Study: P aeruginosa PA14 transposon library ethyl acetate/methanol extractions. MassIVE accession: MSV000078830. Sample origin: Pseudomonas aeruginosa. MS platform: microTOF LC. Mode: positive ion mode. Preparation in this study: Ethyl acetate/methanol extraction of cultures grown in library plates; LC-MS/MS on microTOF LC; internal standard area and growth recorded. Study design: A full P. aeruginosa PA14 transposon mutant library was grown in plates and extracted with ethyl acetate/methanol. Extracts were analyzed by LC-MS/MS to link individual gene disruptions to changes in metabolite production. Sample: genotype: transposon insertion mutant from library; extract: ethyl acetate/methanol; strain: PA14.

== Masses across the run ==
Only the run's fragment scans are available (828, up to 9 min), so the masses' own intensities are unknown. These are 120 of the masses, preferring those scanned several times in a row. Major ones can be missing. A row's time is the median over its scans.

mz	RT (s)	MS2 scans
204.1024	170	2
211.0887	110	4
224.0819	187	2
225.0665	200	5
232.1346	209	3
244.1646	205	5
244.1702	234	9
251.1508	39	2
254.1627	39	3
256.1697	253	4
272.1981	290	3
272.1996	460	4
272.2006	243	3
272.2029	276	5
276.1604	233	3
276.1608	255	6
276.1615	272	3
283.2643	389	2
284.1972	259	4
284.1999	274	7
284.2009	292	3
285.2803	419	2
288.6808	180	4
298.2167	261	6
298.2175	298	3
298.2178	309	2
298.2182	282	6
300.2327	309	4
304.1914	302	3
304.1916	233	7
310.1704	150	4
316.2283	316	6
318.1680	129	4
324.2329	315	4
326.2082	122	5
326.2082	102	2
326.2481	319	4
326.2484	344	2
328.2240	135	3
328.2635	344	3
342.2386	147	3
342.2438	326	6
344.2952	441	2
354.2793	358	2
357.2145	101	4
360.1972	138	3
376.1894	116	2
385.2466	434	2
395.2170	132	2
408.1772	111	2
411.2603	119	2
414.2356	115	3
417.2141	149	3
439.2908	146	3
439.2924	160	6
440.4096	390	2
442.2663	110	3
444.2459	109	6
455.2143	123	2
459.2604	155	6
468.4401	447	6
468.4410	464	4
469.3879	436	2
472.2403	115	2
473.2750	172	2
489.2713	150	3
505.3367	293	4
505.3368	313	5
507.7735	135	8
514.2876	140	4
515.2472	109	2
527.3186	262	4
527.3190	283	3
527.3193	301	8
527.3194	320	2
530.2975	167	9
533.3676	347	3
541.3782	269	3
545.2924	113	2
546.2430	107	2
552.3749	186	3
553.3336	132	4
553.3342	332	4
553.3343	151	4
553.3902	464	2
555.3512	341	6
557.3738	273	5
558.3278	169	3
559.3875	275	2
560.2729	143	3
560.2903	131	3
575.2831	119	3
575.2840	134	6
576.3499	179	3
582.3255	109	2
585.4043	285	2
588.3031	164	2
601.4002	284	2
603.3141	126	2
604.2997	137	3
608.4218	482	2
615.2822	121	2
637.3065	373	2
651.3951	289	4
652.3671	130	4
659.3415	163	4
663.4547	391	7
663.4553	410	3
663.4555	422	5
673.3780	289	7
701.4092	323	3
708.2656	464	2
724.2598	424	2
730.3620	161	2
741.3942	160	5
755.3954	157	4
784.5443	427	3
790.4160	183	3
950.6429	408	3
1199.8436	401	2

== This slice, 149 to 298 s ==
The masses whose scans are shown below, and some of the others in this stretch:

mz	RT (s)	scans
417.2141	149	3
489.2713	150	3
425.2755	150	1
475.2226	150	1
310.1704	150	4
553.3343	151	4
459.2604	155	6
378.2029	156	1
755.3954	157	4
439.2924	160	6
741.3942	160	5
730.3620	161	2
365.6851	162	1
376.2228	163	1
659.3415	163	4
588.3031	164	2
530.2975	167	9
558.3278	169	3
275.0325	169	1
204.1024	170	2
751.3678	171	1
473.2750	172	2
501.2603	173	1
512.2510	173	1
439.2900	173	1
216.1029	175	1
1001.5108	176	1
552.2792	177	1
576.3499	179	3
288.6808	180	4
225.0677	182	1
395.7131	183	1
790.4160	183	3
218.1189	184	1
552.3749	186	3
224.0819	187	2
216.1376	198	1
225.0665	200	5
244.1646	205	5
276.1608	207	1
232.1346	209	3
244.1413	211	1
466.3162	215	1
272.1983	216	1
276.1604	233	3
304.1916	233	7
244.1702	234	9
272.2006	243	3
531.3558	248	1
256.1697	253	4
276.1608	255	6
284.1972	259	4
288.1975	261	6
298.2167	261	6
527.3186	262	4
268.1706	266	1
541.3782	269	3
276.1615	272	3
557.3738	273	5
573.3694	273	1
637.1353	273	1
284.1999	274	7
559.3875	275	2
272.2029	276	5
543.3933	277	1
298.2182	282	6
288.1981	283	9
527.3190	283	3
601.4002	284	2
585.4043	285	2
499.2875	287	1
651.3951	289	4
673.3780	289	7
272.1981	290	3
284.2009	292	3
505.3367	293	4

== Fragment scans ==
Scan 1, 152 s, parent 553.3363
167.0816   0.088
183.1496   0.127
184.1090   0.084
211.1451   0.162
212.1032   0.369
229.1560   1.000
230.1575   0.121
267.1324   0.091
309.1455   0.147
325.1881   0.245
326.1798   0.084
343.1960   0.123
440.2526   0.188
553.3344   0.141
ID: C26H45N6O7+; most likely C26H44N6O7 as [M+H]+. No structure assigned.
Assigned peaks:
167.0816 = C8H11N2O2+
183.1496 = C10H19N2O+
184.1090 = C8H14N3O2+
211.1451 = C11H19N2O2+
212.1032 = C9H14N3O3+
309.1455 = C15H21N2O5+
325.1881 = C15H25N4O4+
553.3344 = precursor

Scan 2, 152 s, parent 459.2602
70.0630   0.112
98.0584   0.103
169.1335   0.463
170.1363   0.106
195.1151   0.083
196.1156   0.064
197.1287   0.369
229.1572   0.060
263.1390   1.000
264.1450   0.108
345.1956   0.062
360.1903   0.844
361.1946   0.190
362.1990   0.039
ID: C24H35N4O5+; most likely C24H34N4O5 as [M+H]+. No structure assigned. Likely class: Polypeptides.
Assigned peaks:
169.1335 = C9H17N2O+
197.1287 = C10H17N2O2+
263.1390 = C14H19N2O3+
360.1903 = C19H26N3O4+ (C5H9NO lost)
Possible structures for C24H34N4O5 [M+H]+ (probability):
CC(C)C(N)C(=O)N1CCCC1C(=O)N1CCCC1C(=O)NC(Cc1ccccc1)C(=O)O (in silico) 0.23
none of these 0.77

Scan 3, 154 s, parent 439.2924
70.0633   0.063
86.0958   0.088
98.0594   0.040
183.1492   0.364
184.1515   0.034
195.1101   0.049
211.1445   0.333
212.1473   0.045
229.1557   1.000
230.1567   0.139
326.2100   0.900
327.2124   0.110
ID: C22H39N4O5+; most likely C22H38N4O5 as [M+H]+. No structure assigned.
Assigned peaks:
70.0633 = C4H8N+
86.0958 = C5H12N+
98.0594 = C5H8NO+
183.1492 = C10H19N2O+
211.1445 = C11H19N2O2+
229.1557 = C11H21N2O3+
Possible structures for C22H38N4O5 [M+H]+ (probability):
CC(C)CC(N)C(=O)N1CCCC1C(=O)N1CCCC1C(=O)NC(CC(C)C)C(=O)O 0.13
CCC(C)C(N)C(=O)N1CCCC1C(=O)N1CCCC1C(=O)NC(CC(C)C)C(=O)O (in silico) 0.06
CCC(C)C(N)C(=O)N1CCCC1C(=O)N1CCCC1C(=O)NC(C(=O)O)C(C)CC (in silico) 0.05
CCC(C)C(NC(=O)C1CCCN1C(=O)C1CCCN1C(=O)C(N)CC(C)C)C(=O)O (in silico) 0.04
none of these 0.72

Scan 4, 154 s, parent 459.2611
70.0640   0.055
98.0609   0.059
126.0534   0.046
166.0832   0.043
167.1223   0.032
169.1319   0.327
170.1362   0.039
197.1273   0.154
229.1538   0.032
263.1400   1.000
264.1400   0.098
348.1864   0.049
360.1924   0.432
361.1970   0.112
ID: C24H35N4O5+; most likely C24H34N4O5 as [M+H]+. No structure assigned. Likely class: Polypeptides.
Assigned peaks:
70.0640 = C4H8N+
98.0609 = C5H8NO+
166.0832 = C4H12N3O4+
169.1319 = C9H17N2O+
197.1273 = C10H17N2O2+
264.1400 = C18H18NO+
360.1924 = C19H26N3O4+ (C5H9NO lost)
Possible structures for C24H34N4O5 [M+H]+ (probability):
CC(C)C(N)C(=O)N1CCCC1C(=O)N1CCCC1C(=O)NC(Cc1ccccc1)C(=O)O (in silico) 0.23
none of these 0.77

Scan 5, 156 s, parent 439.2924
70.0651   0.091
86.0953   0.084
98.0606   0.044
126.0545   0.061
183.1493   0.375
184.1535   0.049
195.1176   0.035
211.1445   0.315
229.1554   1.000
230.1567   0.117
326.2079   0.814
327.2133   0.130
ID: C22H39N4O5+; most likely C22H38N4O5 as [M+H]+. No structure assigned.
Assigned peaks:
70.0651 = C4H8N+
86.0953 = C5H12N+
98.0606 = C5H8NO+
126.0545 = C6H8NO2+
183.1493 = C10H19N2O+
211.1445 = C11H19N2O2+
229.1554 = C11H21N2O3+
Possible structures for C22H38N4O5 [M+H]+ (probability):
CC(C)CC(N)C(=O)N1CCCC1C(=O)N1CCCC1C(=O)NC(CC(C)C)C(=O)O 0.13
CCC(C)C(N)C(=O)N1CCCC1C(=O)N1CCCC1C(=O)NC(CC(C)C)C(=O)O (in silico) 0.06
CCC(C)C(N)C(=O)N1CCCC1C(=O)N1CCCC1C(=O)NC(C(=O)O)C(C)CC (in silico) 0.05
CCC(C)C(NC(=O)C1CCCN1C(=O)C1CCCN1C(=O)C(N)CC(C)C)C(=O)O (in silico) 0.04
none of these 0.72

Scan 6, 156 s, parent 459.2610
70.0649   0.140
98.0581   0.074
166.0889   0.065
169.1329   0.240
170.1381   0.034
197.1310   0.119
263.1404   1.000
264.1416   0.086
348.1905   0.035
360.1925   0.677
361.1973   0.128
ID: C24H35N4O5+; most likely C24H34N4O5 as [M+H]+. No structure assigned. Likely class: Polypeptides.
Assigned peaks:
70.0649 = C4H8N+
169.1329 = C9H17N2O+
197.1310 = C15H17+
360.1925 = C19H26N3O4+ (C5H9NO lost)
Possible structures for C24H34N4O5 [M+H]+ (probability):
CC(C)C(N)C(=O)N1CCCC1C(=O)N1CCCC1C(=O)NC(Cc1ccccc1)C(=O)O (in silico) 0.23
none of these 0.77

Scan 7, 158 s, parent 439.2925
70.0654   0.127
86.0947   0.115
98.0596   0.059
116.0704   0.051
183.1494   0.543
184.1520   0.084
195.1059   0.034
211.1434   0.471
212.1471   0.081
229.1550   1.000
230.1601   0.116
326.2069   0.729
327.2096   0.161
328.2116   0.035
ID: C22H39N4O5+; most likely C22H38N4O5 as [M+H]+. No structure assigned.
Assigned peaks:
70.0654 = C4H8N+
86.0947 = C5H12N+
98.0596 = C5H8NO+
116.0704 = C5H10NO2+
183.1494 = C10H19N2O+
211.1434 = C11H19N2O2+
229.1550 = C11H21N2O3+
326.2069 = C16H28N3O4+
Possible structures for C22H38N4O5 [M+H]+ (probability):
CC(C)CC(N)C(=O)N1CCCC1C(=O)N1CCCC1C(=O)NC(CC(C)C)C(=O)O 0.09
CCC(C)C(N)C(=O)N1CCCC1C(=O)N1CCCC1C(=O)NC(CC(C)C)C(=O)O (in silico) 0.07
CCC(C)C(NC(=O)C1CCCN1C(=O)C1CCCN1C(=O)C(N)CC(C)C)C(=O)O (in silico) 0.04
CCC(C)C(N)C(=O)N1CCCC1C(=O)N1CCCC1C(=O)NC(C(=O)O)C(C)CC (in silico) 0.04
none of these 0.76

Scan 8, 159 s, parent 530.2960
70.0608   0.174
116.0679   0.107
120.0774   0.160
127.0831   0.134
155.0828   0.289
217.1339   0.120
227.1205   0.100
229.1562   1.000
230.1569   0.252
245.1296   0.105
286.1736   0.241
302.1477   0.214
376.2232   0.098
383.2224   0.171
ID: C27H40N5O6+; most likely C27H39N5O6 as [M+H]+. No structure assigned. Likely class: Polypeptides.
Assigned peaks:
120.0774 = C3H10N3O2+
155.0828 = C7H11N2O2+
217.1339 = C13H17N2O+
227.1205 = C14H15N2O+
Possible structures for C27H39N5O6 [M+H]+ (probability):
CCC(C)C(NC(=O)C1CCCN1C(=O)CNC(=O)C1CCCN1C(=O)C(N)Cc1ccccc1)C(=O)O 0.38
CC(C)CC(NC(=O)C1CCCN1C(=O)CNC(=O)C1CCCN1C(=O)C(N)Cc1ccccc1)C(=O)O (in silico) 0.12
none of these 0.50

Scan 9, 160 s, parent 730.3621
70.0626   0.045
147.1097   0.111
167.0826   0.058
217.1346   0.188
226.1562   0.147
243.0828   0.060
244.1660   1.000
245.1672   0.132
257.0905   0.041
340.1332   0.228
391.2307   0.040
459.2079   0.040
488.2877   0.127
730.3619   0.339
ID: C35H52N7O8S+; most likely C35H51N7O8S as [M+H]+. No structure assigned. Likely class: Polypeptides.
Assigned peaks:
167.0826 = C8H11N2O2+
226.1562 = C11H20N3O2+
244.1660 = C11H22N3O3+
730.3619 = precursor
Possible structures for C35H51N7O8S [M+H]+ (probability):
CSCCC(NC(=O)C1CCC(=O)N1)C(=O)N1CCCC1C(=O)NC(Cc1ccccc1)C(=O)N1CCCC1C(=O)NC(CCCCN)C(=O)O (in silico) 0.22
none of these 0.78

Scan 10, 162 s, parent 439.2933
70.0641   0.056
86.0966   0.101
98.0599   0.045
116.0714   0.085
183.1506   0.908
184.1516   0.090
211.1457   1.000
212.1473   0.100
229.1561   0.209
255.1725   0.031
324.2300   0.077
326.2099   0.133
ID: C22H39N4O5+; most likely C22H38N4O5 as [M+H]+. No structure assigned. Likely class: Polypeptides.
Assigned peaks:
70.0641 = C4H8N+
86.0966 = C5H12N+
98.0599 = C5H8NO+
116.0714 = C5H10NO2+
183.1506 = C10H19N2O+
324.2300 = C17H30N3O3+
Possible structures for C22H38N4O5 [M+H]+ (probability):
CC(C)CC(N)C(=O)N1CCCC1C(=O)NC(CC(C)C)C(=O)N1CCCC1C(=O)O (in silico) 0.07
CCC(C)C(N)C(=O)N1CCCC1C(=O)NC(CC(C)C)C(=O)N1CCCC1C(=O)O (in silico) 0.04
CCC(C)C(NC(=O)C1CCCN1C(=O)C(N)CC(C)C)C(=O)N1CCCC1C(=O)O (in silico) 0.03
none of these 0.86

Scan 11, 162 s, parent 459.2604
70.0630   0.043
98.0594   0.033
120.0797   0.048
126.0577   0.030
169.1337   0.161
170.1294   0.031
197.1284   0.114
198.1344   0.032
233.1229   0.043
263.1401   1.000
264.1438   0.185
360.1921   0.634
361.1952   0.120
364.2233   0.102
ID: C24H35N4O5+; most likely C24H34N4O5 as [M+H]+. No structure assigned. Likely class: Polypeptides.
Assigned peaks:
120.0797 = C8H10N+
169.1337 = C9H17N2O+
197.1284 = C10H17N2O2+
233.1229 = C8H17N4O4+
360.1921 = C19H26N3O4+ (C5H9NO lost)
364.2233 = C19H30N3O4+ (C5H5NO lost)
Possible structures for C24H34N4O5 [M+H]+ (probability):
CC(C)C(N)C(=O)N1CCCC1C(=O)N1CCCC1C(=O)NC(Cc1ccccc1)C(=O)O (in silico) 0.23
none of these 0.77

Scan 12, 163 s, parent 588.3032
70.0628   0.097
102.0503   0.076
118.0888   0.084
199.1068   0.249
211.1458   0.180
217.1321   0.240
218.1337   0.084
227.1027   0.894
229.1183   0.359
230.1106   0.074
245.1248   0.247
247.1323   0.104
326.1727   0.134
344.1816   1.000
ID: C29H42N5O8+; most likely C29H41N5O8 as [M+H]+. No structure assigned. Likely class: Polypeptides.
Assigned peaks:
199.1068 = C9H15N2O3+
227.1027 = C10H15N2O4+
229.1183 = C10H17N2O4+
245.1248 = C9H17N4O4+
247.1323 = C15H19O3+
Possible structures for C29H41N5O8 [M+H]+ (probability):
CC(C)C(NC(=O)C(CCC(=O)O)NC(=O)C1CCCN1C(=O)C(Cc1ccccc1)NC(=O)C1CCCN1)C(=O)O (in silico) 0.18
CC(C)C(NC(=O)C(CCC(=O)O)NC(=O)C1CCCN1C(=O)C1CCCN1C(=O)C(N)Cc1ccccc1)C(=O)O (in silico) 0.03
none of these 0.79

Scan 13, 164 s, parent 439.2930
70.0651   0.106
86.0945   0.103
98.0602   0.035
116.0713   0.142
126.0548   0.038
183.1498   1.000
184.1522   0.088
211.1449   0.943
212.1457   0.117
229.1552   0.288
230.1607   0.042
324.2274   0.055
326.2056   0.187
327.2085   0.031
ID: C22H39N4O5+; most likely C22H38N4O5 as [M+H]+. No structure assigned. Likely class: Polypeptides.
Assigned peaks:
70.0651 = C4H8N+
116.0713 = C5H10NO2+
183.1498 = C10H19N2O+
211.1449 = C11H19N2O2+
229.1552 = C11H21N2O3+
324.2274 = C17H30N3O3+
326.2056 = C16H28N3O4+
Possible structures for C22H38N4O5 [M+H]+ (probability):
CC(C)CC(N)C(=O)N1CCCC1C(=O)NC(CC(C)C)C(=O)N1CCCC1C(=O)O (in silico) 0.07
CCC(C)C(N)C(=O)N1CCCC1C(=O)NC(CC(C)C)C(=O)N1CCCC1C(=O)O (in silico) 0.04
CCC(C)C(NC(=O)C1CCCN1C(=O)C(N)CC(C)C)C(=O)N1CCCC1C(=O)O (in silico) 0.03
none of these 0.86

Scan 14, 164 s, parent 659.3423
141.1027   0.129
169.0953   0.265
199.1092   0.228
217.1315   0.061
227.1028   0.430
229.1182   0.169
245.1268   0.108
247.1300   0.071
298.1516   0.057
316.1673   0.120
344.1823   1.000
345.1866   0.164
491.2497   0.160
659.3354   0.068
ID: C32H47N6O9+; most likely C32H46N6O9 as [M+H]+. No structure assigned. Likely class: Carboxylic acids and derivatives.
Assigned peaks:
141.1027 = C7H13N2O+
199.1092 = C9H15N2O3+
659.3354 = precursor
Possible structures for C32H46N6O9 [M+H]+ (probability):
CC(N)C(=O)N1CCCC1C(=O)NC(Cc1ccccc1)C(=O)N1CCCC1C(=O)NC(CCC(=O)O)C(=O)NC(C(=O)O)C(C)C (in silico) 0.22
none of these 0.78

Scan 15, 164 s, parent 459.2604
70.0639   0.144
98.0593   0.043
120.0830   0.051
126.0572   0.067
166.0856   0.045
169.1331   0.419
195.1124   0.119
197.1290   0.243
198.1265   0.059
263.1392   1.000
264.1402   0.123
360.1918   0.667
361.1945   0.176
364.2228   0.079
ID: C24H35N4O5+; most likely C24H34N4O5 as [M+H]+. No structure assigned. Likely class: Polypeptides.
Assigned peaks:
70.0639 = C4H8N+
98.0593 = C5H8NO+
166.0856 = C9H12NO2+
169.1331 = C9H17N2O+
195.1124 = C10H15N2O2+
197.1290 = C10H17N2O2+
198.1265 = C14H16N+
263.1392 = C14H19N2O3+
360.1918 = C19H26N3O4+ (C5H9NO lost)
364.2228 = C19H30N3O4+ (C5H5NO lost)
Possible structures for C24H34N4O5 [M+H]+ (probability):
CC(C)C(N)C(=O)N1CCCC1C(=O)N1CCCC1C(=O)NC(Cc1ccccc1)C(=O)O (in silico) 0.23
none of these 0.77

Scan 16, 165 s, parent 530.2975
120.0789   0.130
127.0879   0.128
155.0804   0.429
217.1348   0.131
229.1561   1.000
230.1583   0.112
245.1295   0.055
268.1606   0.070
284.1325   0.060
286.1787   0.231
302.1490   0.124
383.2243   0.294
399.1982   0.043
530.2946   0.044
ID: C27H40N5O6+; most likely C27H39N5O6 as [M+H]+. No structure assigned. Likely class: Polypeptides.
Assigned peaks:
127.0879 = C6H11N2O+
155.0804 = C7H11N2O2+
217.1348 = C13H17N2O+
268.1606 = C8H22N5O5+
284.1325 = C11H18N5O4+
399.1982 = C21H27N4O4+
530.2946 = precursor

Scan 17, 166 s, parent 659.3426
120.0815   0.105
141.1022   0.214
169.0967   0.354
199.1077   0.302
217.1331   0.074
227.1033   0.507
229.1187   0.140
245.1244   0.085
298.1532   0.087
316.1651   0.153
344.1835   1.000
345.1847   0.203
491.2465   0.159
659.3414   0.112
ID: C32H47N6O9+; most likely C32H46N6O9 as [M+H]+. No structure assigned. Likely class: Carboxylic acids and derivatives.
Assigned peaks:
120.0815 = C8H10N+
141.1022 = C7H13N2O+
169.0967 = C8H13N2O2+
199.1077 = C9H15N2O3+
217.1331 = C13H17N2O+
245.1244 = C9H17N4O4+
659.3414 = precursor
Possible structures for C32H46N6O9 [M+H]+ (probability):
CC(N)C(=O)N1CCCC1C(=O)NC(Cc1ccccc1)C(=O)N1CCCC1C(=O)NC(CCC(=O)O)C(=O)NC(C(=O)O)C(C)C (in silico) 0.22
none of these 0.78

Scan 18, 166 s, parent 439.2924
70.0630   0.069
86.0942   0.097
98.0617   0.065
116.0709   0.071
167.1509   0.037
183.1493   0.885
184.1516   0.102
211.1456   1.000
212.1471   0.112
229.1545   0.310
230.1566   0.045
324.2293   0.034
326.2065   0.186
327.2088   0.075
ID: C22H39N4O5+; most likely C22H38N4O5 as [M+H]+. No structure assigned. Likely class: Polypeptides.
Assigned peaks:
98.0617 = C5H8NO+
116.0709 = C5H10NO2+
183.1493 = C10H19N2O+
229.1545 = C11H21N2O3+
326.2065 = C16H28N3O4+
Possible structures for C22H38N4O5 [M+H]+ (probability):
CC(C)CC(N)C(=O)N1CCCC1C(=O)NC(CC(C)C)C(=O)N1CCCC1C(=O)O (in silico) 0.07
CCC(C)C(N)C(=O)N1CCCC1C(=O)NC(CC(C)C)C(=O)N1CCCC1C(=O)O (in silico) 0.04
CCC(C)C(NC(=O)C1CCCN1C(=O)C(N)CC(C)C)C(=O)N1CCCC1C(=O)O (in silico) 0.03
none of these 0.86

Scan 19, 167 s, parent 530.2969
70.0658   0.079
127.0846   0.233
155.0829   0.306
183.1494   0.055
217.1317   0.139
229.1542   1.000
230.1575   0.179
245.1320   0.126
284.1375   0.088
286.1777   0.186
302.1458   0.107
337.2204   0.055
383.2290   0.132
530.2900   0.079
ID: C27H40N5O6+; most likely C27H39N5O6 as [M+H]+. No structure assigned. Likely class: Polypeptides.
Assigned peaks:
70.0658 = C4H8N+
155.0829 = C7H11N2O2+
183.1494 = C10H19N2O+
229.1542 = C11H21N2O3+
245.1320 = C19H17+
302.1458 = C11H20N5O5+
Possible structures for C27H39N5O6 [M+H]+ (probability):
CCC(C)C(NC(=O)C1CCCN1C(=O)CNC(=O)C1CCCN1C(=O)C(N)Cc1ccccc1)C(=O)O 0.38
CC(C)CC(NC(=O)C1CCCN1C(=O)CNC(=O)C1CCCN1C(=O)C(N)Cc1ccccc1)C(=O)O (in silico) 0.12
none of these 0.50

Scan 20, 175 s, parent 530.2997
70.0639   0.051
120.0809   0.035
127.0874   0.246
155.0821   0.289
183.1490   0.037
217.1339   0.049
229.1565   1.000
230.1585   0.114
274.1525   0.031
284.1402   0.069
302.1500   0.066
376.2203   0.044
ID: C27H40N5O6+; most likely C27H39N5O6 as [M+H]+. No structure assigned. Likely class: Polypeptides.
Assigned peaks:
70.0639 = C4H8N+
127.0874 = C6H11N2O+
155.0821 = C7H11N2O2+
217.1339 = C13H17N2O+
302.1500 = C16H20N3O3+
Possible structures for C27H39N5O6 [M+H]+ (probability):
CCC(C)C(NC(=O)C1CCCN1C(=O)C(Cc1ccccc1)NC(=O)C1CCCN1C(=O)CN)C(=O)O 0.49
CC(C)CC(NC(=O)C1CCCN1C(=O)C(Cc1ccccc1)NC(=O)C1CCCN1C(=O)CN)C(=O)O 0.21
none of these 0.30

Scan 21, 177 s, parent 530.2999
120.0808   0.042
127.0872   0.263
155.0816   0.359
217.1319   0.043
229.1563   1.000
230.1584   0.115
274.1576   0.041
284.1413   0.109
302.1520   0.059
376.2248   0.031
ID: C27H40N5O6+; most likely C27H39N5O6 as [M+H]+. No structure assigned. Likely class: Polypeptides.
Assigned peaks:
120.0808 = C8H10N+
127.0872 = C6H11N2O+
155.0816 = C7H11N2O2+
302.1520 = C16H20N3O3+
Possible structures for C27H39N5O6 [M+H]+ (probability):
CCC(C)C(NC(=O)C1CCCN1C(=O)C(Cc1ccccc1)NC(=O)C1CCCN1C(=O)CN)C(=O)O 0.49
CC(C)CC(NC(=O)C1CCCN1C(=O)C(Cc1ccccc1)NC(=O)C1CCCN1C(=O)CN)C(=O)O 0.21
none of these 0.30

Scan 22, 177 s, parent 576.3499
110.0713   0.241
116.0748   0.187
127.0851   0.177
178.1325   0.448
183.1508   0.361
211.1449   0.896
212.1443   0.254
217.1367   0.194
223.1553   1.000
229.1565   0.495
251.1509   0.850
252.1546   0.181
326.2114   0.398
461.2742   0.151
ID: C28H46N7O6+; most likely C28H45N7O6 as [M+H]+. No structure assigned. Likely class: Polypeptides.
Assigned peaks:
110.0713 = C5H8N3+
178.1325 = C10H16N3+
183.1508 = C10H19N2O+
211.1449 = C11H19N2O2+
461.2742 = C24H37N4O5+

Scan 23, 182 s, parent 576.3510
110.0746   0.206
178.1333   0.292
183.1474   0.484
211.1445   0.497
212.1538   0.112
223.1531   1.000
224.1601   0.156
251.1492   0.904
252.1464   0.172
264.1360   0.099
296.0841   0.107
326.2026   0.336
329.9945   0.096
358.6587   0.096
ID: C28H46N7O6+; most likely C28H45N7O6 as [M+H]+. No structure assigned. Likely class: Polypeptides.
Assigned peaks:
178.1333 = C10H16N3+
211.1445 = C11H19N2O2+
326.2026 = C11H28N5O6+

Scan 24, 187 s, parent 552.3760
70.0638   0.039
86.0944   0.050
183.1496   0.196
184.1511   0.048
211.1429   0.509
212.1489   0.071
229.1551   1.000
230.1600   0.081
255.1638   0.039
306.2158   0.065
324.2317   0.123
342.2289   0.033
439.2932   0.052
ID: C28H50N5O6+; most likely C28H49N5O6 as [M+H]+. No structure assigned.
Assigned peaks:
183.1496 = C10H19N2O+
211.1429 = C11H19N2O2+
229.1551 = C11H21N2O3+
324.2317 = C17H30N3O3+
Possible structures for C28H49N5O6 [M+H]+ (probability):
CC(C)CC(N)C(=O)N1CCCC1C(=O)NC(CC(C)C)C(=O)N1CCCC1C(=O)NC(CC(C)C)C(=O)O 0.33
CCC(C)C(N)C(=O)N1CCCC1C(=O)NC(C(=O)N1CCCC1C(=O)NC(C(=O)O)C(C)CC)C(C)CC (in silico) 0.10
none of these 0.57

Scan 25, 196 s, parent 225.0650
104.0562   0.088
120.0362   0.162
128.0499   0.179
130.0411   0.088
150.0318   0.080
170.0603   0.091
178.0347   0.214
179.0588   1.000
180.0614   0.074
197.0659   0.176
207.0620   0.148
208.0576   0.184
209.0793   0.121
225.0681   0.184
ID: C13H9N2O2+; most likely C13H8N2O2 as [M+H]+. No structure assigned.
Assigned peaks:
128.0499 = C9H6N+ (C4H3NO2 lost)
170.0603 = C11H8NO+ (C2HNO lost)
179.0588 = C12H7N2+ (CH2O2 lost)
225.0681 = precursor
Possible structures for C13H8N2O2 [M+H]+ (probability):
phenazine-1-carboxylic acid, O=C(O)c1cccc2nc3ccccc3nc12 0.39
1,10-phenanthroline-2-carboxylic acid, O=C(O)c1ccc2ccc3cccnc3c2n1 0.05
none of these 0.56

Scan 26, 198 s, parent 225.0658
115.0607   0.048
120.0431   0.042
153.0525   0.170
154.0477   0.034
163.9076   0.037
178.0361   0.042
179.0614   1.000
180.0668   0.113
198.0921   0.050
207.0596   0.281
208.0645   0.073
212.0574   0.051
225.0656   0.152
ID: phenazine-1-carboxylic acid, O=C(O)c1cccc2nc3ccccc3nc12; C13H8N2O2, [M+H]+. No standard was run. Likely class: Diazanaphthalenes.
Assigned peaks:
120.0431 = C7H6NO+
179.0614 = C12H7N2+ (CH2O2 lost)
225.0656 = precursor
Possible structures for C13H8N2O2 [M+H]+ (probability):
phenazine-1-carboxylic acid, O=C(O)c1cccc2nc3ccccc3nc12 0.92
none of these 0.08

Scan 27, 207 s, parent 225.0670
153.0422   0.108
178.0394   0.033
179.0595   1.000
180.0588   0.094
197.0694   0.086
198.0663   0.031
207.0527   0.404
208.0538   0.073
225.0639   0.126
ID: phenazine-1-carboxylic acid, O=C(O)c1cccc2nc3ccccc3nc12; C13H8N2O2, [M+H]+. No standard was run. Likely class: Diazanaphthalenes.
Assigned peaks:
179.0595 = C12H7N2+ (CH2O2 lost)
197.0694 = C12H9N2O+ (CO lost)
225.0639 = precursor
Possible structures for C13H8N2O2 [M+H]+ (probability):
phenazine-1-carboxylic acid, O=C(O)c1cccc2nc3ccccc3nc12 0.94
none of these 0.06

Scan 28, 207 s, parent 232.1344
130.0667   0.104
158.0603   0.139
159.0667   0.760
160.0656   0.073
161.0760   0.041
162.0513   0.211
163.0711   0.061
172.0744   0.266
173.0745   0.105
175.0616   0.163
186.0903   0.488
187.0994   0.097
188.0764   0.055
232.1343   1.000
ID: C14H18NO2+; most likely C14H17NO2 as [M+H]+. No structure assigned. Likely class: Quinolines and derivatives.
Assigned peaks:
130.0667 = C9H8N+
158.0603 = C10H8NO+ (C4H10O lost)
172.0744 = C11H10NO+ (C3H8O lost)
186.0903 = C12H12NO+ (C2H6O lost)
232.1343 = precursor
Possible structures for C14H17NO2 [M+H]+ (probability):
1-hydroxy-2-pentylquinolin-4-one, CCCCCc1cc(=O)c2ccccc2n1O 0.50
none of these 0.50

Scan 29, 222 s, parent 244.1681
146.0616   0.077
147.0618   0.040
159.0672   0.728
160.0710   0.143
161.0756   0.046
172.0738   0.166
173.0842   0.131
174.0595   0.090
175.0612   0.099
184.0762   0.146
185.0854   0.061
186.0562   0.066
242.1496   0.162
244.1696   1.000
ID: HHQ, CCCCCCCc1cc(=O)c2ccccc2[nH]1; C16H21NO, [M+H]+. No standard was run.
Assigned peaks:
146.0616 = C9H8NO+ (C7H14 lost)
172.0738 = C11H10NO+ (C5H12 lost)
244.1696 = precursor
Possible structures for C16H21NO [M+H]+ (probability):
HHQ, CCCCCCCc1cc(=O)c2ccccc2[nH]1 0.92
none of these 0.08

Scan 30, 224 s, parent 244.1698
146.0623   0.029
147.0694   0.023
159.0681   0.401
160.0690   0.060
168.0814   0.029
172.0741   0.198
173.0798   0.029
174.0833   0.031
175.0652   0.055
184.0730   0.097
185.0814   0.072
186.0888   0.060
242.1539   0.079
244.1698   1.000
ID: HHQ, CCCCCCCc1cc(=O)c2ccccc2[nH]1; C16H21NO, [M+H]+. No standard was run.
Assigned peaks:
172.0741 = C11H10NO+ (C5H12 lost)
244.1698 = precursor
Possible structures for C16H21NO [M+H]+ (probability):
HHQ, CCCCCCCc1cc(=O)c2ccccc2[nH]1 0.93
none of these 0.07

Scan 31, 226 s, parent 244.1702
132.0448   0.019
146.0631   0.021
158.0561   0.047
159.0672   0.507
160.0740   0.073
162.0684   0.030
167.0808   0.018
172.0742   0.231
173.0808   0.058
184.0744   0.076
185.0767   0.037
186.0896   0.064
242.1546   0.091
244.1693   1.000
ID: HHQ, CCCCCCCc1cc(=O)c2ccccc2[nH]1; C16H21NO, [M+H]+. No standard was run.
Assigned peaks:
160.0740 = C10H10NO+ (C6H12 lost)
172.0742 = C11H10NO+ (C5H12 lost)
186.0896 = C12H12NO+ (C4H10 lost)
244.1693 = precursor
Possible structures for C16H21NO [M+H]+ (probability):
HHQ, CCCCCCCc1cc(=O)c2ccccc2[nH]1 0.94
none of these 0.06

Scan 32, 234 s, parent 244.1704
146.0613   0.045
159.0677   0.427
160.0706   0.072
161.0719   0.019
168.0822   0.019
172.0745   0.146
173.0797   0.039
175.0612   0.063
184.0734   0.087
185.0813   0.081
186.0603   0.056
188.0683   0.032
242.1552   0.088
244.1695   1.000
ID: HHQ, CCCCCCCc1cc(=O)c2ccccc2[nH]1; C16H21NO, [M+H]+. No standard was run.
Assigned peaks:
146.0613 = C9H8NO+ (C7H14 lost)
172.0745 = C11H10NO+ (C5H12 lost)
244.1695 = precursor
Possible structures for C16H21NO [M+H]+ (probability):
HHQ, CCCCCCCc1cc(=O)c2ccccc2[nH]1 0.94
none of these 0.06

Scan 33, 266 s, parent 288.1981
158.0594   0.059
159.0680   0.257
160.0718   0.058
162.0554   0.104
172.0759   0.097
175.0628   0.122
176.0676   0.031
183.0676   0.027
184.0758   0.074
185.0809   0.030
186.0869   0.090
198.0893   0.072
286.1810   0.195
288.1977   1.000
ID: Ion formula C18H26NO2+; adduct and structure open. Likely class: Quinolines and derivatives.
Assigned peaks:
158.0594 = C10H8NO+
162.0554 = C9H8NO2+
172.0759 = C11H10NO+
288.1977 = precursor

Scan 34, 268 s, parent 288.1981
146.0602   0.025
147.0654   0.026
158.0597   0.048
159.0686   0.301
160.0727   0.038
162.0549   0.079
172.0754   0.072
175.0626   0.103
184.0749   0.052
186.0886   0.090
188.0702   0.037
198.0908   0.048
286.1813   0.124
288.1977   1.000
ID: Ion formula C18H26NO2+; adduct and structure open.
Assigned peaks:
146.0602 = C9H8NO+
158.0597 = C10H8NO+
162.0549 = C9H8NO2+
172.0754 = C11H10NO+
188.0702 = C11H10NO2+
288.1977 = precursor

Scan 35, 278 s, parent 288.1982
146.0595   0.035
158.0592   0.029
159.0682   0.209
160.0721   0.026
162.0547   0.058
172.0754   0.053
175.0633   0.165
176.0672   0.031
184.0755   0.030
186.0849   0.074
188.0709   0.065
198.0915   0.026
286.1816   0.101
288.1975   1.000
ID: Ion formula C18H26NO2+; adduct and structure open.
Assigned peaks:
146.0595 = C9H8NO+
158.0592 = C10H8NO+
162.0547 = C9H8NO2+
172.0754 = C11H10NO+
188.0709 = C11H10NO2+
288.1975 = precursor

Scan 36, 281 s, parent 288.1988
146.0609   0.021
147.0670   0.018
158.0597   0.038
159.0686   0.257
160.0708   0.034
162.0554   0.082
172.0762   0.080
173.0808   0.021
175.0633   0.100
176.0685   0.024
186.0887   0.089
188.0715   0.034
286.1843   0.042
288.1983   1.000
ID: Ion formula C18H26NO2+; adduct and structure open. Likely class: Quinolines and derivatives.
Assigned peaks:
146.0609 = C9H8NO+
158.0597 = C10H8NO+
162.0554 = C9H8NO2+
172.0762 = C11H10NO+
188.0715 = C11H10NO2+
288.1983 = precursor

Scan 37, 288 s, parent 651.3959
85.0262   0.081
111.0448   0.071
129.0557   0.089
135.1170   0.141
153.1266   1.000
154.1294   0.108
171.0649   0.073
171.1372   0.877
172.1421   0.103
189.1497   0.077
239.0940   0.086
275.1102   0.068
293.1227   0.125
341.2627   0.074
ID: Ion formula C32H59O13+; adduct and structure open. Likely class: Fatty Acyls.
Assigned peaks:
111.0448 = C6H7O2+
129.0557 = C6H9O3+
135.1170 = C10H15+
153.1266 = C10H17O+
171.0649 = C8H11O4+
171.1372 = C10H19O2+
189.1497 = C10H21O3+
239.0940 = C12H15O5+
275.1102 = C12H19O7+
293.1227 = C12H21O8+

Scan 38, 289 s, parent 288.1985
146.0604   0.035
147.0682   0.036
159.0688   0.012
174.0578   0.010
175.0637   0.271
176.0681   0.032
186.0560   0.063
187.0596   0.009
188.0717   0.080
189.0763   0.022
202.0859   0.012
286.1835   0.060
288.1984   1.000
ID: Ion formula C18H26NO2+; adduct and structure open. Likely class: Quinolines and derivatives.
Assigned peaks:
146.0604 = C9H8NO+
188.0717 = C11H10NO2+
202.0859 = C12H12NO2+ (C6H14 lost)
288.1984 = precursor

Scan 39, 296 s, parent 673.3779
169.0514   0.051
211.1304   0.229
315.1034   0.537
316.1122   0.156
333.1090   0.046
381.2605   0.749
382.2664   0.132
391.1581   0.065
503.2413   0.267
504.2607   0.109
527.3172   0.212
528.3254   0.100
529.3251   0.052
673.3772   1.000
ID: [M+Na]+ of C32H58O13; a weak lead is Rha-Rha-C10-C10, CCCCCCCC(CC(=O)O)OC(=O)CC(CCCCCCC)OC1OC(C)C(O)C(O)C1OC1OC(C)C(O)C(O)C1O or something close to it. Likely class: Fatty Acyls.
Assigned peaks:
169.0514 = C8H9O4+
503.2413 = C22H40NaO11+
527.3172 = C26H48NaO9+
529.3251 = C24H49O12+
673.3772 = precursor

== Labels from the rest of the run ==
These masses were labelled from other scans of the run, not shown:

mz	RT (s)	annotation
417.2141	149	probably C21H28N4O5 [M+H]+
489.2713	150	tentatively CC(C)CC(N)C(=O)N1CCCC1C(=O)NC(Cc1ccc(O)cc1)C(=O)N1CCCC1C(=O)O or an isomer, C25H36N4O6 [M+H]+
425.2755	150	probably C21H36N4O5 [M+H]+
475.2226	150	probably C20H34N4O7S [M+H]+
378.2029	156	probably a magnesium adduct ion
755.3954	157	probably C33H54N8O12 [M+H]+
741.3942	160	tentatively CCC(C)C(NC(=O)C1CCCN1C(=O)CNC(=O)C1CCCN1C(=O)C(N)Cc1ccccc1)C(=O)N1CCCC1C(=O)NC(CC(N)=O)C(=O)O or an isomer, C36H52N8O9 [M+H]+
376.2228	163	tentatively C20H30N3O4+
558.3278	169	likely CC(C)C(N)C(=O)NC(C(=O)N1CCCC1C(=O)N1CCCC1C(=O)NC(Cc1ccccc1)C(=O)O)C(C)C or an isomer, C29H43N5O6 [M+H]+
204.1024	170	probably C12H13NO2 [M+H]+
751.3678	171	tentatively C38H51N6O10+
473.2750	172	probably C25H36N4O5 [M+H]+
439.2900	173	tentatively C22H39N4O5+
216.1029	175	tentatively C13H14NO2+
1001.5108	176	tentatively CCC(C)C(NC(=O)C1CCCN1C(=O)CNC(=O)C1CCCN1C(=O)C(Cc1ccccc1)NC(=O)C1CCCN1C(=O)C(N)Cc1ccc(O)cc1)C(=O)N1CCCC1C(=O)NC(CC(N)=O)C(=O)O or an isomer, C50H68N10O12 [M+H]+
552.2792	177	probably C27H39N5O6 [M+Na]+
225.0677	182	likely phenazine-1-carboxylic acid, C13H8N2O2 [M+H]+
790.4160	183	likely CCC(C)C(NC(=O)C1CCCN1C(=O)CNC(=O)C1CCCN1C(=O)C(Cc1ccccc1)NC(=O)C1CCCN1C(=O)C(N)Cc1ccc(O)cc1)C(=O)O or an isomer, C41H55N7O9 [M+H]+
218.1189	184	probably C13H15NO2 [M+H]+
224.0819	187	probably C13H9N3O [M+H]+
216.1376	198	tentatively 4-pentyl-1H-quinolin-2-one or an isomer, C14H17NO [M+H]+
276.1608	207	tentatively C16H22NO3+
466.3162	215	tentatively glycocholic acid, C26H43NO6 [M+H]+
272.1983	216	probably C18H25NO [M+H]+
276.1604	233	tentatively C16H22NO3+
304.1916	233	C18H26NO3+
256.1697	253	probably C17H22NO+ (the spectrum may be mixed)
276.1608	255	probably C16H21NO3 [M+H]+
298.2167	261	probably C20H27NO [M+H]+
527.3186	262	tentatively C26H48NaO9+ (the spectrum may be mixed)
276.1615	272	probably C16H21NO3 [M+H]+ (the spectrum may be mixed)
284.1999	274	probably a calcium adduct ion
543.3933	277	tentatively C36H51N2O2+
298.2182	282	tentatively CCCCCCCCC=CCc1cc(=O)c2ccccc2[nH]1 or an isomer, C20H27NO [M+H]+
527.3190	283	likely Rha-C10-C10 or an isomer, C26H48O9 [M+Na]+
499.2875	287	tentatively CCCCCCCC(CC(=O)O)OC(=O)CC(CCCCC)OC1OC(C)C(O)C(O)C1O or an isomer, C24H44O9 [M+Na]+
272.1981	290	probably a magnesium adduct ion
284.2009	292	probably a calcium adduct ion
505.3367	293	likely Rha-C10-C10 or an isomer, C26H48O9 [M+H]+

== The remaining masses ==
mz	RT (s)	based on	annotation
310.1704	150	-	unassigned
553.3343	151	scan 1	probably C26H44N6O7 [M+H]+
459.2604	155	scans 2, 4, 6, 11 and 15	probably C24H34N4O5 [M+H]+
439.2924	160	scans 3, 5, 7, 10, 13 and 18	probably C22H38N4O5 [M+H]+
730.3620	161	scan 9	probably C35H51N7O8S [M+H]+
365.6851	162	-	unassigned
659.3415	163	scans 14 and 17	probably C32H46N6O9 [M+H]+
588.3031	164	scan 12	probably C29H41N5O8 [M+H]+
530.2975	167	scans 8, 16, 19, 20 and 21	probably C27H39N5O6 [M+H]+
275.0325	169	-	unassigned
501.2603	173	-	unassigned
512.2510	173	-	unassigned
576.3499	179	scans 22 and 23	probably C28H45N7O6 [M+H]+
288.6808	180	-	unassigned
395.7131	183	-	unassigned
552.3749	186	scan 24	probably C28H49N5O6 [M+H]+
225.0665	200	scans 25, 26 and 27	phenazine-1-carboxylic acid, C13H8N2O2 [M+H]+
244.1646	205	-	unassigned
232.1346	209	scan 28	probably C14H17NO2 [M+H]+
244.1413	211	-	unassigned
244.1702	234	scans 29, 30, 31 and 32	HHQ, C16H21NO [M+H]+
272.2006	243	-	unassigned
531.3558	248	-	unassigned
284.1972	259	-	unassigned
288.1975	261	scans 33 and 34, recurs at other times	C18H26NO2+ (perhaps background, or a peak's tail)
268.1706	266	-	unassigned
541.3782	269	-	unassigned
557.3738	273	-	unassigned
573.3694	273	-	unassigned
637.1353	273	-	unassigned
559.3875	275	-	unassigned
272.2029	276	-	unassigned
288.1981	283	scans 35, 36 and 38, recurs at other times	C18H26NO2+ (perhaps background, or a peak's tail)
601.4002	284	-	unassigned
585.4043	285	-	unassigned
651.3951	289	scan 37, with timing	probably [M+H]+ of the molecule that gives 673.3780 (tentatively Rha-Rha-C10-C10 or an isomer)
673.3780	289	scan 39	tentatively Rha-Rha-C10-C10 or an isomer, C32H58O13 [M+Na]+

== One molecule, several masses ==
- At 289 s, 2 masses probably come from one molecule, tentatively Rha-Rha-C10-C10 or an isomer (C32H58O13): 673.3780 [M+Na]+ and 651.3951 [M+H]+.